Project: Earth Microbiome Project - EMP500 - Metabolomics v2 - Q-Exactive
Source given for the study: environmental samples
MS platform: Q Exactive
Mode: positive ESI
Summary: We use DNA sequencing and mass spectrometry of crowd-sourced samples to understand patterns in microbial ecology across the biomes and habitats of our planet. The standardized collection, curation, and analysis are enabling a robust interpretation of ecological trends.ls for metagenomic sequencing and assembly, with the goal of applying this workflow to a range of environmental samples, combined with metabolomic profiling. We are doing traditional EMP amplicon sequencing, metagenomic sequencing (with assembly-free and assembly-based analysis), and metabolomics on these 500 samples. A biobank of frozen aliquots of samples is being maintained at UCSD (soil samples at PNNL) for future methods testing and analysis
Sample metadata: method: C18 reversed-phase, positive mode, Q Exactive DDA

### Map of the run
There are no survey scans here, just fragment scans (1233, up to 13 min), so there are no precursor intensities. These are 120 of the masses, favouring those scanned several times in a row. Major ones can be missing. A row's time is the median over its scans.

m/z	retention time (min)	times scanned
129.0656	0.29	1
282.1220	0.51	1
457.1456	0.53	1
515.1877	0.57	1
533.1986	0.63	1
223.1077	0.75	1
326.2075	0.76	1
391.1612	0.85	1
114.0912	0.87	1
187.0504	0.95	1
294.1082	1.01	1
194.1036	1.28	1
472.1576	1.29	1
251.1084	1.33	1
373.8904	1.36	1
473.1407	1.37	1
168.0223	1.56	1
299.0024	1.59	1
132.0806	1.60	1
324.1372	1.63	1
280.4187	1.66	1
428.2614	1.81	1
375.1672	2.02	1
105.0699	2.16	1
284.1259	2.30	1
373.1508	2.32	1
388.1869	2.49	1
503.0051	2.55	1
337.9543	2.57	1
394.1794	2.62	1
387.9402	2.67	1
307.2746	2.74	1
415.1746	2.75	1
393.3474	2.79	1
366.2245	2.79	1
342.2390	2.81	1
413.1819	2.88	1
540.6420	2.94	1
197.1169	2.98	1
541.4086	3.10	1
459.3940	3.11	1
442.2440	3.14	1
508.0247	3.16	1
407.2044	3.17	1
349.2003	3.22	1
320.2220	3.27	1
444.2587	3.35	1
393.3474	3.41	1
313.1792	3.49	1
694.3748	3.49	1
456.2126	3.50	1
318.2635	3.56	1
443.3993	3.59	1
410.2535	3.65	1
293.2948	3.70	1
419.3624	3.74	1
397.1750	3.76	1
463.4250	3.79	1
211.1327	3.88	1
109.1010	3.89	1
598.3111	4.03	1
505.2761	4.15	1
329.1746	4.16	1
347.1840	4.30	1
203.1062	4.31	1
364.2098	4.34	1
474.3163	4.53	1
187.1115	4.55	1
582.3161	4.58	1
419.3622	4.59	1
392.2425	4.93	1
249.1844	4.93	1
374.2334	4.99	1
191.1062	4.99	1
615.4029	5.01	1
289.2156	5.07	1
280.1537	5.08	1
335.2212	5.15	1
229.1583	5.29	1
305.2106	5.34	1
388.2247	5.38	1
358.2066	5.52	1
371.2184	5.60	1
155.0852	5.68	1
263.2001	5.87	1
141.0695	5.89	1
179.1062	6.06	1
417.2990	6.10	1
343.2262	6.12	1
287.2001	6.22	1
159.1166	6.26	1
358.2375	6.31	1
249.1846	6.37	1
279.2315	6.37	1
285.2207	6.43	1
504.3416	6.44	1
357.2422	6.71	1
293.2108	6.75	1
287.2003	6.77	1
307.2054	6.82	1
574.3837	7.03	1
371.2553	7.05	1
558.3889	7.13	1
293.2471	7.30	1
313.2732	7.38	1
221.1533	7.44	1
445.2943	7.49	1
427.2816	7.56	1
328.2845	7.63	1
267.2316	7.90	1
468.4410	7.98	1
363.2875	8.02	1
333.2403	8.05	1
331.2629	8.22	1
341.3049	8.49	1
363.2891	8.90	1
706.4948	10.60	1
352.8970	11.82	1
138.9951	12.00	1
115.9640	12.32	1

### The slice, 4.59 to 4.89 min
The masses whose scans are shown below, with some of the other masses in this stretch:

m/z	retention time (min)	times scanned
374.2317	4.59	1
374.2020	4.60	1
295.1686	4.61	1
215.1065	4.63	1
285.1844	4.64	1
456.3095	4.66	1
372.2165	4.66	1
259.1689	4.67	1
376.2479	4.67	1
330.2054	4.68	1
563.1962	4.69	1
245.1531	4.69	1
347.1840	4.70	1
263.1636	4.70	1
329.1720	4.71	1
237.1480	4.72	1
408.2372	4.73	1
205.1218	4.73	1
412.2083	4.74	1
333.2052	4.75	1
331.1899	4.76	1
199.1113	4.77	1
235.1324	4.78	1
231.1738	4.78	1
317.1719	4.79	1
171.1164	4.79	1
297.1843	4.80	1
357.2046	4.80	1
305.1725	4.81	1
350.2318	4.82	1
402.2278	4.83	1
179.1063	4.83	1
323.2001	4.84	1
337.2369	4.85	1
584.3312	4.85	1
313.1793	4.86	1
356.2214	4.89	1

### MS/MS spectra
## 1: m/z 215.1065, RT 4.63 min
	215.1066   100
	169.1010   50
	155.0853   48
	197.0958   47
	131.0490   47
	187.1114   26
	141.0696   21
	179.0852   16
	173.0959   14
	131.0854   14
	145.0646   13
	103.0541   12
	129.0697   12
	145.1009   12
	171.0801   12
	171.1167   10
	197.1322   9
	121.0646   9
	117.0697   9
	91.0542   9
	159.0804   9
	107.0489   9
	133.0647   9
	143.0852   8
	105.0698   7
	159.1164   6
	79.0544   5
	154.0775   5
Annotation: The ion is C14H15O2+. (p = 1.00).
Peaks:
  79.0544: C6H7+
  91.0542: C7H7+
  103.0541: C8H7+
  105.0698: C8H9+
  107.0489: C7H7O+
  117.0697: C9H9+ (C5H6O2 lost)
  121.0646: C8H9O+ (C6H6O lost)
  129.0697: C10H9+ (C4H6O2 lost)
  131.0490: C9H7O+ (C5H8O lost)
  133.0647: C9H9O+ (C5H6O lost)
  141.0696: C11H9+ (C3H6O2 lost)
  143.0852: C11H11+ (C3H4O2 lost)
  145.0646: C10H9O+ (C4H6O lost)
  145.1009: C11H13+ (C3H2O2 lost)
  155.0853: C12H11+ (C2H4O2 lost)
  159.0804: C11H11O+ (C3H4O lost)
  159.1164: C12H15+ (C2O2 lost)
  169.1010: C13H13+ (CH2O2 lost)
  171.0801: C12H11O+ (C2H4O lost)
  171.1167: C13H15+ (CO2 lost)
  173.0959: C12H13O+ (C2H2O lost)
  179.0852: C14H11+ (2 H2O lost)
  187.1114: C13H15O+ (CO lost)
  197.0958: C14H13O+ (H2O lost)
  215.1066: C14H15O2+ (precursor)

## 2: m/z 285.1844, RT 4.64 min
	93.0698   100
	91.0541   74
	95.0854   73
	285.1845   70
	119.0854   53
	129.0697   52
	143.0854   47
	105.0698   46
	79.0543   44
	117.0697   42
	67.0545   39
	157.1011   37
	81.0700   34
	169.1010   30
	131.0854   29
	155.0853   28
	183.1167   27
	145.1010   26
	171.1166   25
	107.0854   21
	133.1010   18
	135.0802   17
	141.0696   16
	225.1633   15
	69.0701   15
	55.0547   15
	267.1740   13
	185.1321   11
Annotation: The ion is C19H25O2+. (p = 1.00).
Peaks:
  55.0547: C4H7+
  67.0545: C5H7+
  69.0701: C5H9+
  79.0543: C6H7+
  81.0700: C6H9+
  91.0541: C7H7+
  93.0698: C7H9+
  95.0854: C7H11+
  105.0698: C8H9+
  107.0854: C8H11+
  117.0697: C9H9+
  119.0854: C9H11+
  129.0697: C10H9+
  133.1010: C10H13+
  135.0802: C9H11O+
  141.0696: C11H9+
  143.0854: C11H11+
  145.1010: C11H13+
  155.0853: C12H11+
  157.1011: C12H13+
  169.1010: C13H13+
  171.1166: C13H15+
  183.1167: C14H15+
  185.1321: C14H17+
  225.1633: C17H21+ (C2H4O2 lost)
  267.1740: C19H23O+ (H2O lost)
  285.1845: C19H25O2+ (precursor)

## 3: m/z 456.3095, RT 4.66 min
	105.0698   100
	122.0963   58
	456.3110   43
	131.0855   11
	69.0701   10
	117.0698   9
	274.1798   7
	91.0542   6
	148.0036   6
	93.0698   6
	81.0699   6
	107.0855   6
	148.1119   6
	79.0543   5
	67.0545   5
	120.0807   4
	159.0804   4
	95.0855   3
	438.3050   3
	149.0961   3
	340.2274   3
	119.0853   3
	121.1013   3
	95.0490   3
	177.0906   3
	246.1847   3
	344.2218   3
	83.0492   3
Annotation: Ranked ion formulas (unconfirmed): C28H42NO4+ 0.65. The first would be C28H41NO4 as [M+H]+. Assuming C28H42NO4+: fragments: 274.1798 C17H24NO2+, 148.1119 C10H14N+, 122.0963 C8H12N+, 120.0807 C8H10N+, 117.0698 C9H9+, 107.0855 C8H11+, 105.0698 C8H9+, 93.0698 C7H9+, 91.0542 C7H7+, 81.0699 C6H9+, 79.0543 C6H7+, 69.0701 C5H9+, 67.0545 C5H7+.

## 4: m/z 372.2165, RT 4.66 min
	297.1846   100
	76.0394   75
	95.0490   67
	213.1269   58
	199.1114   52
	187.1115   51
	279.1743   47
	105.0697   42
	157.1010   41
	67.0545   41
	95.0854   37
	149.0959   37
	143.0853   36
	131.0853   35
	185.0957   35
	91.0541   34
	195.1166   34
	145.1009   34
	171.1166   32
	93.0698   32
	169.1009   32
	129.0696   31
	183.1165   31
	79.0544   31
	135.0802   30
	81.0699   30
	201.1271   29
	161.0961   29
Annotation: Ion formula probably C22H30NO4+. (p = 0.81).
Peaks:
  67.0545: C5H7+
  76.0394: C2H6NO2+
  79.0544: C6H7+
  81.0699: C6H9+
  91.0541: C7H7+
  93.0698: C7H9+
  95.0490: C6H7O+
  95.0854: C7H11+
  105.0697: C8H9+
  129.0696: C10H9+
  135.0802: C9H11O+
  143.0853: C11H11+
  145.1009: C11H13+
  149.0959: C10H13O+
  157.1010: C12H13+
  161.0961: C11H13O+
  169.1009: C13H13+
  171.1166: C13H15+
  183.1165: C14H15+
  185.0957: C13H13O+
  187.1115: C13H15O+
  195.1166: C15H15+
  199.1114: C14H15O+
  201.1271: C14H17O+
  213.1269: C15H17O+
  279.1743: C20H23O+ (C2H7NO3 lost)
  297.1846: C20H25O2+ (C2H5NO2 lost)

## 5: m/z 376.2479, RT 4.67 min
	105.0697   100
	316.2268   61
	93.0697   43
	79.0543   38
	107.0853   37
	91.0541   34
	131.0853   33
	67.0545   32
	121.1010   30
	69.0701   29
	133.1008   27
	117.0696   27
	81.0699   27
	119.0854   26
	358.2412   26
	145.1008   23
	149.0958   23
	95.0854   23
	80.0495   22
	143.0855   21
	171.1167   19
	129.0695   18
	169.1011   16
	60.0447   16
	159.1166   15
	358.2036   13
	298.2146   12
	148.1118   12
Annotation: The ion is C22H34NO4+. (p = 0.99).
Peaks:
  60.0447: C2H6NO+
  67.0545: C5H7+
  69.0701: C5H9+
  79.0543: C6H7+
  80.0495: C5H6N+
  81.0699: C6H9+
  91.0541: C7H7+
  93.0697: C7H9+
  95.0854: C7H11+
  105.0697: C8H9+
  107.0853: C8H11+
  117.0696: C9H9+
  119.0854: C9H11+
  121.1010: C9H13+
  129.0695: C10H9+
  133.1008: C10H13+
  143.0855: C11H11+
  145.1008: C11H13+
  148.1118: C10H14N+
  149.0958: C10H13O+
  159.1166: C12H15+
  169.1011: C13H13+
  171.1167: C13H15+
  316.2268: C20H30NO2+ (C2H4O2 lost)

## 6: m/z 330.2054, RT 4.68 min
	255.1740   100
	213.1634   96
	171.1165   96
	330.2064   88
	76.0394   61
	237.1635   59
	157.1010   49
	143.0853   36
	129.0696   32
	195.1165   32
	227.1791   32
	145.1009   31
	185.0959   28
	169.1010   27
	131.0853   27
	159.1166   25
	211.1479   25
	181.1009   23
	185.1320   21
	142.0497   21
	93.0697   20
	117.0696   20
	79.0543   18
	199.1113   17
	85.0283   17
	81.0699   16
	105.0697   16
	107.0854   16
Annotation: Ion formula probably C20H28NO3+. (p = 0.53).
Peaks:
  76.0394: C2H6NO2+
  79.0543: C6H7+
  81.0699: C6H9+
  85.0283: C4H5O2+
  93.0697: C7H9+
  105.0697: C8H9+
  107.0854: C8H11+
  117.0696: C9H9+
  129.0696: C10H9+
  142.0497: C6H8NO3+
  143.0853: C11H11+
  145.1009: C11H13+
  157.1010: C12H13+
  159.1166: C12H15+
  169.1010: C13H13+
  171.1165: C13H15+
  181.1009: C14H13+
  185.0959: C13H13O+
  185.1320: C14H17+
  195.1165: C15H15+
  199.1113: C14H15O+
  211.1479: C16H19+
  213.1634: C16H21+
  227.1791: C17H23+
  237.1635: C18H21+ (C2H7NO3 lost)
  255.1740: C18H23O+ (C2H5NO2 lost)
  330.2064: C20H28NO3+ (precursor)

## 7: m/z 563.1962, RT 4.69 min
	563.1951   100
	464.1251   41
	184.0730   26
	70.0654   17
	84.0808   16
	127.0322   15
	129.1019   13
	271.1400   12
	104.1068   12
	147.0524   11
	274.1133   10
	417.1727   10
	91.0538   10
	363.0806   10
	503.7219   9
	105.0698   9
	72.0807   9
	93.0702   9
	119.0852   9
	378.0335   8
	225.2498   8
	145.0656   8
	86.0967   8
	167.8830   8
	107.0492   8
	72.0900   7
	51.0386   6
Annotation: Low-mass fragments fit 129.1019 C6H13N2O+, 119.0852 C9H11+, 107.0492 C7H7O+, 105.0698 C8H9+, 104.1068 C5H14NO+, 93.0702 C7H9+, 91.0538 C7H7+, 86.0967 C5H12N+, 84.0808 C5H10N+, 72.0807 C4H10N+, 70.0654 C4H8N+.

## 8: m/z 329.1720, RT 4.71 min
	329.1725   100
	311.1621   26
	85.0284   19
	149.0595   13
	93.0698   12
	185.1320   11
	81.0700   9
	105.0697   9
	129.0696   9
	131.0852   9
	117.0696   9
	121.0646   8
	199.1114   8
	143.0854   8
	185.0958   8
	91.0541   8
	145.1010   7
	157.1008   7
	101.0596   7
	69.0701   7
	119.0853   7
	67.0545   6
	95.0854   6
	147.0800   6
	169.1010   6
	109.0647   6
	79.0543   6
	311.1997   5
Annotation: Ion formula probably C18H26NaO4+. A better scan would help confirm this. (p = 0.75).
Peaks:
  67.0545: C5H7+
  69.0701: C5H9+
  79.0543: C6H7+
  81.0700: C6H9+
  85.0284: C4H5O2+
  91.0541: C7H7+
  93.0698: C7H9+
  95.0854: C7H11+
  101.0596: C5H9O2+
  105.0697: C8H9+
  109.0647: C7H9O+
  117.0696: C9H9+
  119.0853: C9H11+
  121.0646: C8H9O+
  129.0696: C10H9+
  143.0854: C11H11+
  145.1010: C11H13+
  147.0800: C10H11O+
  149.0595: C9H9O2+
  157.1008: C12H13+
  169.1010: C13H13+
  185.0958: C13H13O+
  185.1320: C14H17+
  199.1114: C14H15O+
  311.1621: C18H24NaO3+ (H2O lost)
  329.1725: C18H26NaO4+ (precursor)

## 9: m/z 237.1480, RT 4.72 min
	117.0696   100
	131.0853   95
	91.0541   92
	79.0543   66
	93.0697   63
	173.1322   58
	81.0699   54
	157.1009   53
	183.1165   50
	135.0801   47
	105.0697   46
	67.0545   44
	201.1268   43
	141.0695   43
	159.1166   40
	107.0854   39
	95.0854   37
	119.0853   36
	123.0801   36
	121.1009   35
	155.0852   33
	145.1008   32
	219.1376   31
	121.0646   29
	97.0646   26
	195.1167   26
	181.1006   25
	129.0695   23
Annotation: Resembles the [M+H]+ spectrum of 8-[3-oxo-2-[(E)-pent-2-enyl]cyclopenten-1-yl]octanoic acid (CCC=CCC1=C(CCCCCCCC(=O)O)CCC1=O, m/z 293.2111); the precursor differs by -C4H8. Formula C14H20O3, [M+H]+. The scaffold is a hypothesis.
Peaks:
  79.0543: C6H7+
  81.0699: C6H9+
  91.0541: C7H7+
  93.0697: C7H9+
  95.0854: C7H11+
  97.0646: C6H9O+
  105.0697: C8H9+
  107.0854: C8H11+
  117.0696: C9H9+
  119.0853: C9H11+
  121.0646: C8H9O+
  121.1009: C9H13+
  123.0801: C8H11O+
  129.0695: C10H9+
  135.0801: C9H11O+
  145.1008: C11H13+ (C3H8O3 lost)
  155.0852: C12H11+
  157.1009: C12H13+
  159.1166: C12H15+ (C2H6O3 lost)
  173.1322: C13H17+ (CH2O2 + H2O lost)
  183.1165: C14H15+ (3 H2O lost)
  201.1268: C14H17O+ (2 H2O lost)
  219.1376: C14H19O2+ (H2O lost)

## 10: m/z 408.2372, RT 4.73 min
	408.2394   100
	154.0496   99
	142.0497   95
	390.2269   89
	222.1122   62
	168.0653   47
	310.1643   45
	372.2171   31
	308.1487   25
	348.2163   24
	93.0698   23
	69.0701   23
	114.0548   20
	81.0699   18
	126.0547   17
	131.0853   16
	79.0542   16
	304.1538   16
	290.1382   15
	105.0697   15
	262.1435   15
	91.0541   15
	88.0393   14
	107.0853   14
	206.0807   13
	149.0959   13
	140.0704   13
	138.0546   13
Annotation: The ion is C22H34NO6+. (p = 1.00).
Peaks:
  69.0701: C5H9+
  79.0542: C6H7+
  81.0699: C6H9+
  88.0393: C3H6NO2+
  91.0541: C7H7+
  93.0698: C7H9+
  105.0697: C8H9+
  107.0853: C8H11+
  114.0548: C5H8NO2+
  126.0547: C6H8NO2+
  138.0546: C7H8NO2+
  140.0704: C7H10NO2+
  142.0497: C6H8NO3+
  149.0959: C10H13O+
  154.0496: C7H8NO3+
  168.0653: C8H10NO3+
  206.0807: C11H12NO3+
  222.1122: C12H16NO3+
  262.1435: C15H20NO3+
  290.1382: C16H20NO4+
  304.1538: C17H22NO4+
  308.1487: C16H22NO5+
  310.1643: C16H24NO5+ (C6H10O lost)
  348.2163: C20H30NO4+ (C2H4O2 lost)
  372.2171: C22H30NO4+ (2 H2O lost)
  390.2269: C22H32NO5+ (H2O lost)
  408.2394: C22H34NO6+ (precursor)

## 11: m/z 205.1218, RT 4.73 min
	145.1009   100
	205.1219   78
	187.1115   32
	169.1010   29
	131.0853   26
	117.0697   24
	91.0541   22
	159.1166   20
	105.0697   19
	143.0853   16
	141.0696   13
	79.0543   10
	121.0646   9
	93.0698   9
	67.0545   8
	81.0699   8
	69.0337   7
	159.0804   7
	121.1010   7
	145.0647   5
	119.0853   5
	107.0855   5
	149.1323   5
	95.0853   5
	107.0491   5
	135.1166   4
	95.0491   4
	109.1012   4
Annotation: The ion is C13H17O2+. (p = 1.00).
Peaks:
  67.0545: C5H7+
  69.0337: C4H5O+
  79.0543: C6H7+
  81.0699: C6H9+
  91.0541: C7H7+
  93.0698: C7H9+
  95.0853: C7H11+
  105.0697: C8H9+
  107.0491: C7H7O+ (C6H10O lost)
  107.0855: C8H11+ (C5H6O2 lost)
  117.0697: C9H9+ (C4H8O2 lost)
  119.0853: C9H11+ (C4H6O2 lost)
  121.0646: C8H9O+ (C5H8O lost)
  121.1010: C9H13+ (C4H4O2 lost)
  135.1166: C10H15+ (C3H2O2 lost)
  141.0696: C11H9+
  143.0853: C11H11+ (C2H6O2 lost)
  145.0647: C10H9O+ (C3H8O lost)
  145.1009: C11H13+ (C2H4O2 lost)
  149.1323: C11H17+ (C2O2 lost)
  159.0804: C11H11O+ (C2H6O lost)
  159.1166: C12H15+ (CH2O2 lost)
  169.1010: C13H13+ (2 H2O lost)
  187.1115: C13H15O+ (H2O lost)
  205.1219: C13H17O2+ (precursor)

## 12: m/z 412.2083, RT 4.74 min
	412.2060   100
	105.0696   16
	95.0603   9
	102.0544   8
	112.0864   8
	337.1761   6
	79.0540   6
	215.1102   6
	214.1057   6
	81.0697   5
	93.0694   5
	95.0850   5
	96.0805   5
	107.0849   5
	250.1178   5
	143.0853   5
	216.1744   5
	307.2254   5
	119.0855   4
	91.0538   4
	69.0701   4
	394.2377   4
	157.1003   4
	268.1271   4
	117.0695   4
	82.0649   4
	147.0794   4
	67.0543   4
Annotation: Ranked ion formulas (unconfirmed): C19H30N3O7+ 0.63; C20H26N7O3+ 0.10. The first would be C19H29N3O7 as [M+H]+. Assuming C19H30N3O7+: fragment formulas: 337.1761 C17H25N2O5+, 250.1178 C12H16N3O3+, 216.1744 C15H22N+, 157.1003 C12H13+, 147.0794 C10H11O+, 143.0853 C11H11+, 119.0855 C9H11+, 117.0695 C9H9+, 112.0864 C5H10N3+, 107.0849 C8H11+, 105.0696 C8H9+, 102.0544 C4H8NO2+, 96.0805 C6H10N+, 95.0850 C7H11+, 95.0603 C5H7N2+, 93.0694 C7H9+, 91.0538 C7H7+, 82.0649 C5H8N+, 81.0697 C6H9+, 79.0540 C6H7+, 69.0701 C5H9+, 67.0543 C5H7+. Precursor loses C2H5NO2 to 337.1761.

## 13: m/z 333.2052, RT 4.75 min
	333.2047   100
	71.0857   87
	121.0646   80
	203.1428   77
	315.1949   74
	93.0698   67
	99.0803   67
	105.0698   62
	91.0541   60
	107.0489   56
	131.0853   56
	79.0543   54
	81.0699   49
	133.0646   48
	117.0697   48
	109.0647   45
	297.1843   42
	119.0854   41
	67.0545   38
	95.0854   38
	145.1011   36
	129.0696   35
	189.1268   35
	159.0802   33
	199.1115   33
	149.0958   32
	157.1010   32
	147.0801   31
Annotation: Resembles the [M+H-H2O]+ spectrum of Prostaglandin A1 (CCCCCC(O)C=CC1C=CC(=O)C1CCCCCCC(=O)O, m/z 319.2268); the precursor differs by +O -H2. That gives C20H29O4+. The link is tentative.
Peaks:
  67.0545: C5H7+
  79.0543: C6H7+
  81.0699: C6H9+
  91.0541: C7H7+
  93.0698: C7H9+
  95.0854: C7H11+
  105.0698: C8H9+
  107.0489: C7H7O+
  109.0647: C7H9O+
  117.0697: C9H9+
  119.0854: C9H11+
  121.0646: C8H9O+
  129.0696: C10H9+
  133.0646: C9H9O+
  145.1011: C11H13+
  147.0801: C10H11O+
  157.1010: C12H13+
  159.0802: C11H11O+
  189.1268: C13H17O+
  199.1115: C14H15O+
  203.1428: C14H19O+
  297.1843: C20H25O2+ (2 H2O lost)
  315.1949: C20H27O3+ (H2O lost)
  333.2047: C20H29O4+ (precursor)

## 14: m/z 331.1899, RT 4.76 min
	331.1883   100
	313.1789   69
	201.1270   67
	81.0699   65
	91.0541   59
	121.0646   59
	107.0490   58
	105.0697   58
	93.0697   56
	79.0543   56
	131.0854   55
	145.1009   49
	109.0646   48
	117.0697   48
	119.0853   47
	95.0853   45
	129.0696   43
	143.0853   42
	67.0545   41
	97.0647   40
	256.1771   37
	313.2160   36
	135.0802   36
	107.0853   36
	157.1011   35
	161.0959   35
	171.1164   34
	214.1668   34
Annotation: The ion is C20H27O4+. (p = 1.00).
Peaks:
  67.0545: C5H7+
  79.0543: C6H7+
  81.0699: C6H9+
  91.0541: C7H7+
  93.0697: C7H9+
  95.0853: C7H11+
  97.0647: C6H9O+
  105.0697: C8H9+
  107.0490: C7H7O+
  107.0853: C8H11+
  109.0646: C7H9O+
  117.0697: C9H9+
  119.0853: C9H11+
  121.0646: C8H9O+
  129.0696: C10H9+
  135.0802: C9H11O+
  143.0853: C11H11+
  145.1009: C11H13+
  157.1011: C12H13+
  161.0959: C11H13O+
  171.1164: C13H15+
  201.1270: C14H17O+
  313.1789: C20H25O3+ (H2O lost)
  331.1883: C20H27O4+ (precursor)

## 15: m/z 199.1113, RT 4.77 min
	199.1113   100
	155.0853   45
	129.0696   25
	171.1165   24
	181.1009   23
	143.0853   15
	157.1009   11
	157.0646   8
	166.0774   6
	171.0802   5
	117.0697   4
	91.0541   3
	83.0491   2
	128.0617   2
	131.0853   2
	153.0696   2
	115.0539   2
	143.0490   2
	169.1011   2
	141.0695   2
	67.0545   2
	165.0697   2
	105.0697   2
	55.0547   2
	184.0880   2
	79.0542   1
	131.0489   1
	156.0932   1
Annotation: The ion is C14H15O+. (p = 1.00).
Peaks:
  67.0545: C5H7+
  83.0491: C5H7O+
  91.0541: C7H7+
  115.0539: C9H7+ (C5H8O lost)
  117.0697: C9H9+ (C5H6O lost)
  129.0696: C10H9+ (C4H6O lost)
  141.0695: C11H9+ (C3H6O lost)
  143.0490: C10H7O+ (C4H8 lost)
  143.0853: C11H11+ (C3H4O lost)
  153.0696: C12H9+ (C2H6O lost)
  155.0853: C12H11+ (C2H4O lost)
  157.0646: C11H9O+ (C3H6 lost)
  157.1009: C12H13+ (C2H2O lost)
  165.0697: C13H9+
  166.0774: C13H10+•
  169.1011: C13H13+ (CH2O lost)
  171.0802: C12H11O+ (C2H4 lost)
  171.1165: C13H15+ (CO lost)
  181.1009: C14H13+ (H2O lost)
  199.1113: C14H15O+ (precursor)

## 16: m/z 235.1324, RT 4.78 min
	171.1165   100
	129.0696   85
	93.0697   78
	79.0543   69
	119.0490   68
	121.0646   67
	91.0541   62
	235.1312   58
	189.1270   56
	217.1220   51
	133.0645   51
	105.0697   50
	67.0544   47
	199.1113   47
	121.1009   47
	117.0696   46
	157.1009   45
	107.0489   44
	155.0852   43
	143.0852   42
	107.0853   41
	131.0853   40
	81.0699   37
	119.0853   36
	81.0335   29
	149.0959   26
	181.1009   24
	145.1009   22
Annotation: The ion is C14H19O3+. (p = 1.00).
Peaks:
  67.0544: C5H7+
  79.0543: C6H7+
  81.0335: C5H5O+
  81.0699: C6H9+
  91.0541: C7H7+
  93.0697: C7H9+
  105.0697: C8H9+
  107.0489: C7H7O+
  107.0853: C8H11+
  117.0696: C9H9+
  119.0490: C8H7O+
  119.0853: C9H11+
  121.0646: C8H9O+
  121.1009: C9H13+
  129.0696: C10H9+
  133.0645: C9H9O+
  143.0852: C11H11+ (C3H8O3 lost)
  145.1009: C11H13+ (C3H6O3 lost)
  149.0959: C10H13O+ (C4H6O2 lost)
  155.0852: C12H11+
  157.1009: C12H13+ (C2H6O3 lost)
  171.1165: C13H15+ (CH2O2 + H2O lost)
  181.1009: C14H13+ (3 H2O lost)
  189.1270: C13H17O+ (CH2O2 lost)
  199.1113: C14H15O+ (2 H2O lost)
  217.1220: C14H17O2+ (H2O lost)
  235.1312: C14H19O3+ (precursor)

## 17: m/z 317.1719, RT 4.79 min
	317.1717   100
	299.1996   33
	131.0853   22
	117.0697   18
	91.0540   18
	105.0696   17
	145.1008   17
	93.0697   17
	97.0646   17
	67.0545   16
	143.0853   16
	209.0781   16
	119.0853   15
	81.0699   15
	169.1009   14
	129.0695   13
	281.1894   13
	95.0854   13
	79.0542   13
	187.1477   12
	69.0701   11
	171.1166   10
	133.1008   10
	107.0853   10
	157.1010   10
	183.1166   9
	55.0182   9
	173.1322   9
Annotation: The ion is C17H26NaO4+. This ion alone may not settle the call. (p = 0.97).
Peaks:
  55.0182: C3H3O+
  67.0545: C5H7+
  69.0701: C5H9+
  79.0542: C6H7+
  81.0699: C6H9+
  91.0540: C7H7+
  93.0697: C7H9+
  95.0854: C7H11+
  97.0646: C6H9O+
  105.0696: C8H9+
  107.0853: C8H11+
  117.0697: C9H9+
  119.0853: C9H11+
  129.0695: C10H9+
  133.1008: C10H13+
  143.0853: C11H11+
  145.1008: C11H13+
  157.1010: C12H13+
  169.1009: C13H13+
  171.1166: C13H15+
  173.1322: C13H17+
  183.1166: C14H15+
  187.1477: C14H19+
  209.0781: C9H14NaO4+
  317.1717: C17H26NaO4+ (precursor)

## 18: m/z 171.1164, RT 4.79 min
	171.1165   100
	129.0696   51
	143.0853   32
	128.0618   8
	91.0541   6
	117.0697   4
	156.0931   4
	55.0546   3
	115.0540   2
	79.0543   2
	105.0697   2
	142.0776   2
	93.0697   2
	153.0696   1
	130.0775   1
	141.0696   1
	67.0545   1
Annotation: The ion is C13H15+. (p = 0.99).
Peaks:
  55.0546: C4H7+
  79.0543: C6H7+ (C7H8 lost)
  91.0541: C7H7+ (C6H8 lost)
  105.0697: C8H9+ (C5H6 lost)
  115.0540: C9H7+ (C4H8 lost)
  117.0697: C9H9+ (C4H6 lost)
  128.0618: C10H8+•
  129.0696: C10H9+ (C3H6 lost)
  143.0853: C11H11+ (C2H4 lost)
  171.1165: C13H15+ (precursor)

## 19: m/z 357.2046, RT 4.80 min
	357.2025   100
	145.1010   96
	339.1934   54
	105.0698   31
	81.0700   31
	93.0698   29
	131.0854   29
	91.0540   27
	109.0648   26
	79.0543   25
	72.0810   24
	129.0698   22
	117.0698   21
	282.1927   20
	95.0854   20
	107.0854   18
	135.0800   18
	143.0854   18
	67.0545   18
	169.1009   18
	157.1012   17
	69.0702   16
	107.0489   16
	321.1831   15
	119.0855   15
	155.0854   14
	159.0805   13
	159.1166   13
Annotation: Ranked ion formulas (unconfirmed): C16H30N4O3P+ 0.08. Precursor loses H2O to 339.1934, 2 H2O to 321.1831. Low-mass fragments fit 169.1009 C13H13+, 159.1166 C12H15+, 157.1012 C12H13+, 155.0854 C12H11+, 145.1010 C11H13+, 143.0854 C11H11+, 135.0800 C9H11O+, 129.0698 C10H9+, 119.0855 C9H11+, 117.0698 C9H9+, 109.0648 C7H9O+, 107.0854 C8H11+, 107.0489 C7H7O+, 105.0698 C8H9+, 95.0854 C7H11+, 93.0698 C7H9+, 91.0540 C7H7+, 81.0700 C6H9+, 79.0543 C6H7+, 72.0810 C4H10N+, 69.0702 C5H9+, 67.0545 C5H7+.

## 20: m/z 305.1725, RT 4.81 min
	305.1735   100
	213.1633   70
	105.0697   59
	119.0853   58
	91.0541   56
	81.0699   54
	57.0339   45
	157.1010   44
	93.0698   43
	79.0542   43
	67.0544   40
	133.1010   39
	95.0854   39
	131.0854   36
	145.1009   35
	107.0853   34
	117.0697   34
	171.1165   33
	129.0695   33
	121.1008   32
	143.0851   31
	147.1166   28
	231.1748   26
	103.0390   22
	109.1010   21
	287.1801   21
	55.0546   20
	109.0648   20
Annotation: Ion formula probably C16H26NaO4+. This ion alone may not settle the call. (p = 0.62).
Peaks:
  55.0546: C4H7+
  57.0339: C3H5O+
  67.0544: C5H7+
  79.0542: C6H7+
  81.0699: C6H9+
  91.0541: C7H7+
  93.0698: C7H9+
  95.0854: C7H11+
  103.0390: C4H7O3+
  105.0697: C8H9+
  107.0853: C8H11+
  109.0648: C7H9O+
  109.1010: C8H13+
  117.0697: C9H9+
  119.0853: C9H11+
  121.1008: C9H13+
  129.0695: C10H9+
  133.1010: C10H13+
  143.0851: C11H11+
  145.1009: C11H13+
  147.1166: C11H15+
  157.1010: C12H13+
  171.1165: C13H15+
  213.1633: C16H21+
  231.1748: C16H23O+
  305.1735: C16H26NaO4+ (precursor)

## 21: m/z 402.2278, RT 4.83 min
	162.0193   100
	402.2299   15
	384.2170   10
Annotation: Ion formula probably C18H37NNaO5S+. (p = 0.88).
Peaks:
  384.2170: C18H35NNaO4S+ (H2O lost)
  402.2299: C18H37NNaO5S+ (precursor)

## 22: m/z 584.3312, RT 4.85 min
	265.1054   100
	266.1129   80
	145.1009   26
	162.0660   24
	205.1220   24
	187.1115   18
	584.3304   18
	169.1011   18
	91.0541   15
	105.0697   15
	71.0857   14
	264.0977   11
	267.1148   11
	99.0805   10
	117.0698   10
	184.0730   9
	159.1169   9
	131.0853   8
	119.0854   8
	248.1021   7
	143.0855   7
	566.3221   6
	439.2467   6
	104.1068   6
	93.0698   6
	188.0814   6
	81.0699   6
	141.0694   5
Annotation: Ranked ion formulas (unconfirmed): C32H46N3O7+ 0.15. Low-mass fragments fit 169.1011 C13H13+, 159.1169 C12H15+, 145.1009 C11H13+, 143.0855 C11H11+, 141.0694 C11H9+, 119.0854 C9H11+, 117.0698 C9H9+, 105.0697 C8H9+, 104.1068 C5H14NO+, 99.0805 C6H11O+, 93.0698 C7H9+, 91.0541 C7H7+, 81.0699 C6H9+, 71.0857 C5H11+.

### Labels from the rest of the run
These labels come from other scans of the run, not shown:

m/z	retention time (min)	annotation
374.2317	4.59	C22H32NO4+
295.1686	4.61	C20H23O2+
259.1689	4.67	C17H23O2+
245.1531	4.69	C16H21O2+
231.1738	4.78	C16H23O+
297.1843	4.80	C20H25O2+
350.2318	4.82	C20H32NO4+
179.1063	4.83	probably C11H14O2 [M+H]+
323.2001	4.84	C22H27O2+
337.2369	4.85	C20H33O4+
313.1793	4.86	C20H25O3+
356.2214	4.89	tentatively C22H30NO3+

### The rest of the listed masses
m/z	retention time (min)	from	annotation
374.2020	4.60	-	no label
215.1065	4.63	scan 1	C14H15O2+
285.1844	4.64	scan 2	C19H25O2+
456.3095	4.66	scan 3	no label
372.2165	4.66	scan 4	tentatively C22H30NO4+
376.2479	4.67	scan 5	C22H34NO4+
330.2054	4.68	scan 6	tentatively C20H28NO3+
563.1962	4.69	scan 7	no label
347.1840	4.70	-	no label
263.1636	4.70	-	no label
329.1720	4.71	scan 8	tentatively C18H26NaO4+
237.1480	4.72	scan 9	probably C14H20O3 [M+H]+
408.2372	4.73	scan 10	C22H34NO6+
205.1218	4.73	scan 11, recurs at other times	C13H17O2+ (perhaps background, or a peak's tail)
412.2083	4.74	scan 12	no label
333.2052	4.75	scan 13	C20H29O4+
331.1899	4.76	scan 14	C20H27O4+
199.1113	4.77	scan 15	C14H15O+
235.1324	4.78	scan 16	C14H19O3+
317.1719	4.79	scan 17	probably C17H26NaO4+
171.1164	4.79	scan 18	C13H15+
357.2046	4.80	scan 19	no label
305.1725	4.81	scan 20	tentatively C16H26NaO4+
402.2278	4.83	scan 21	tentatively C18H37NNaO5S+
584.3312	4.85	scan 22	no label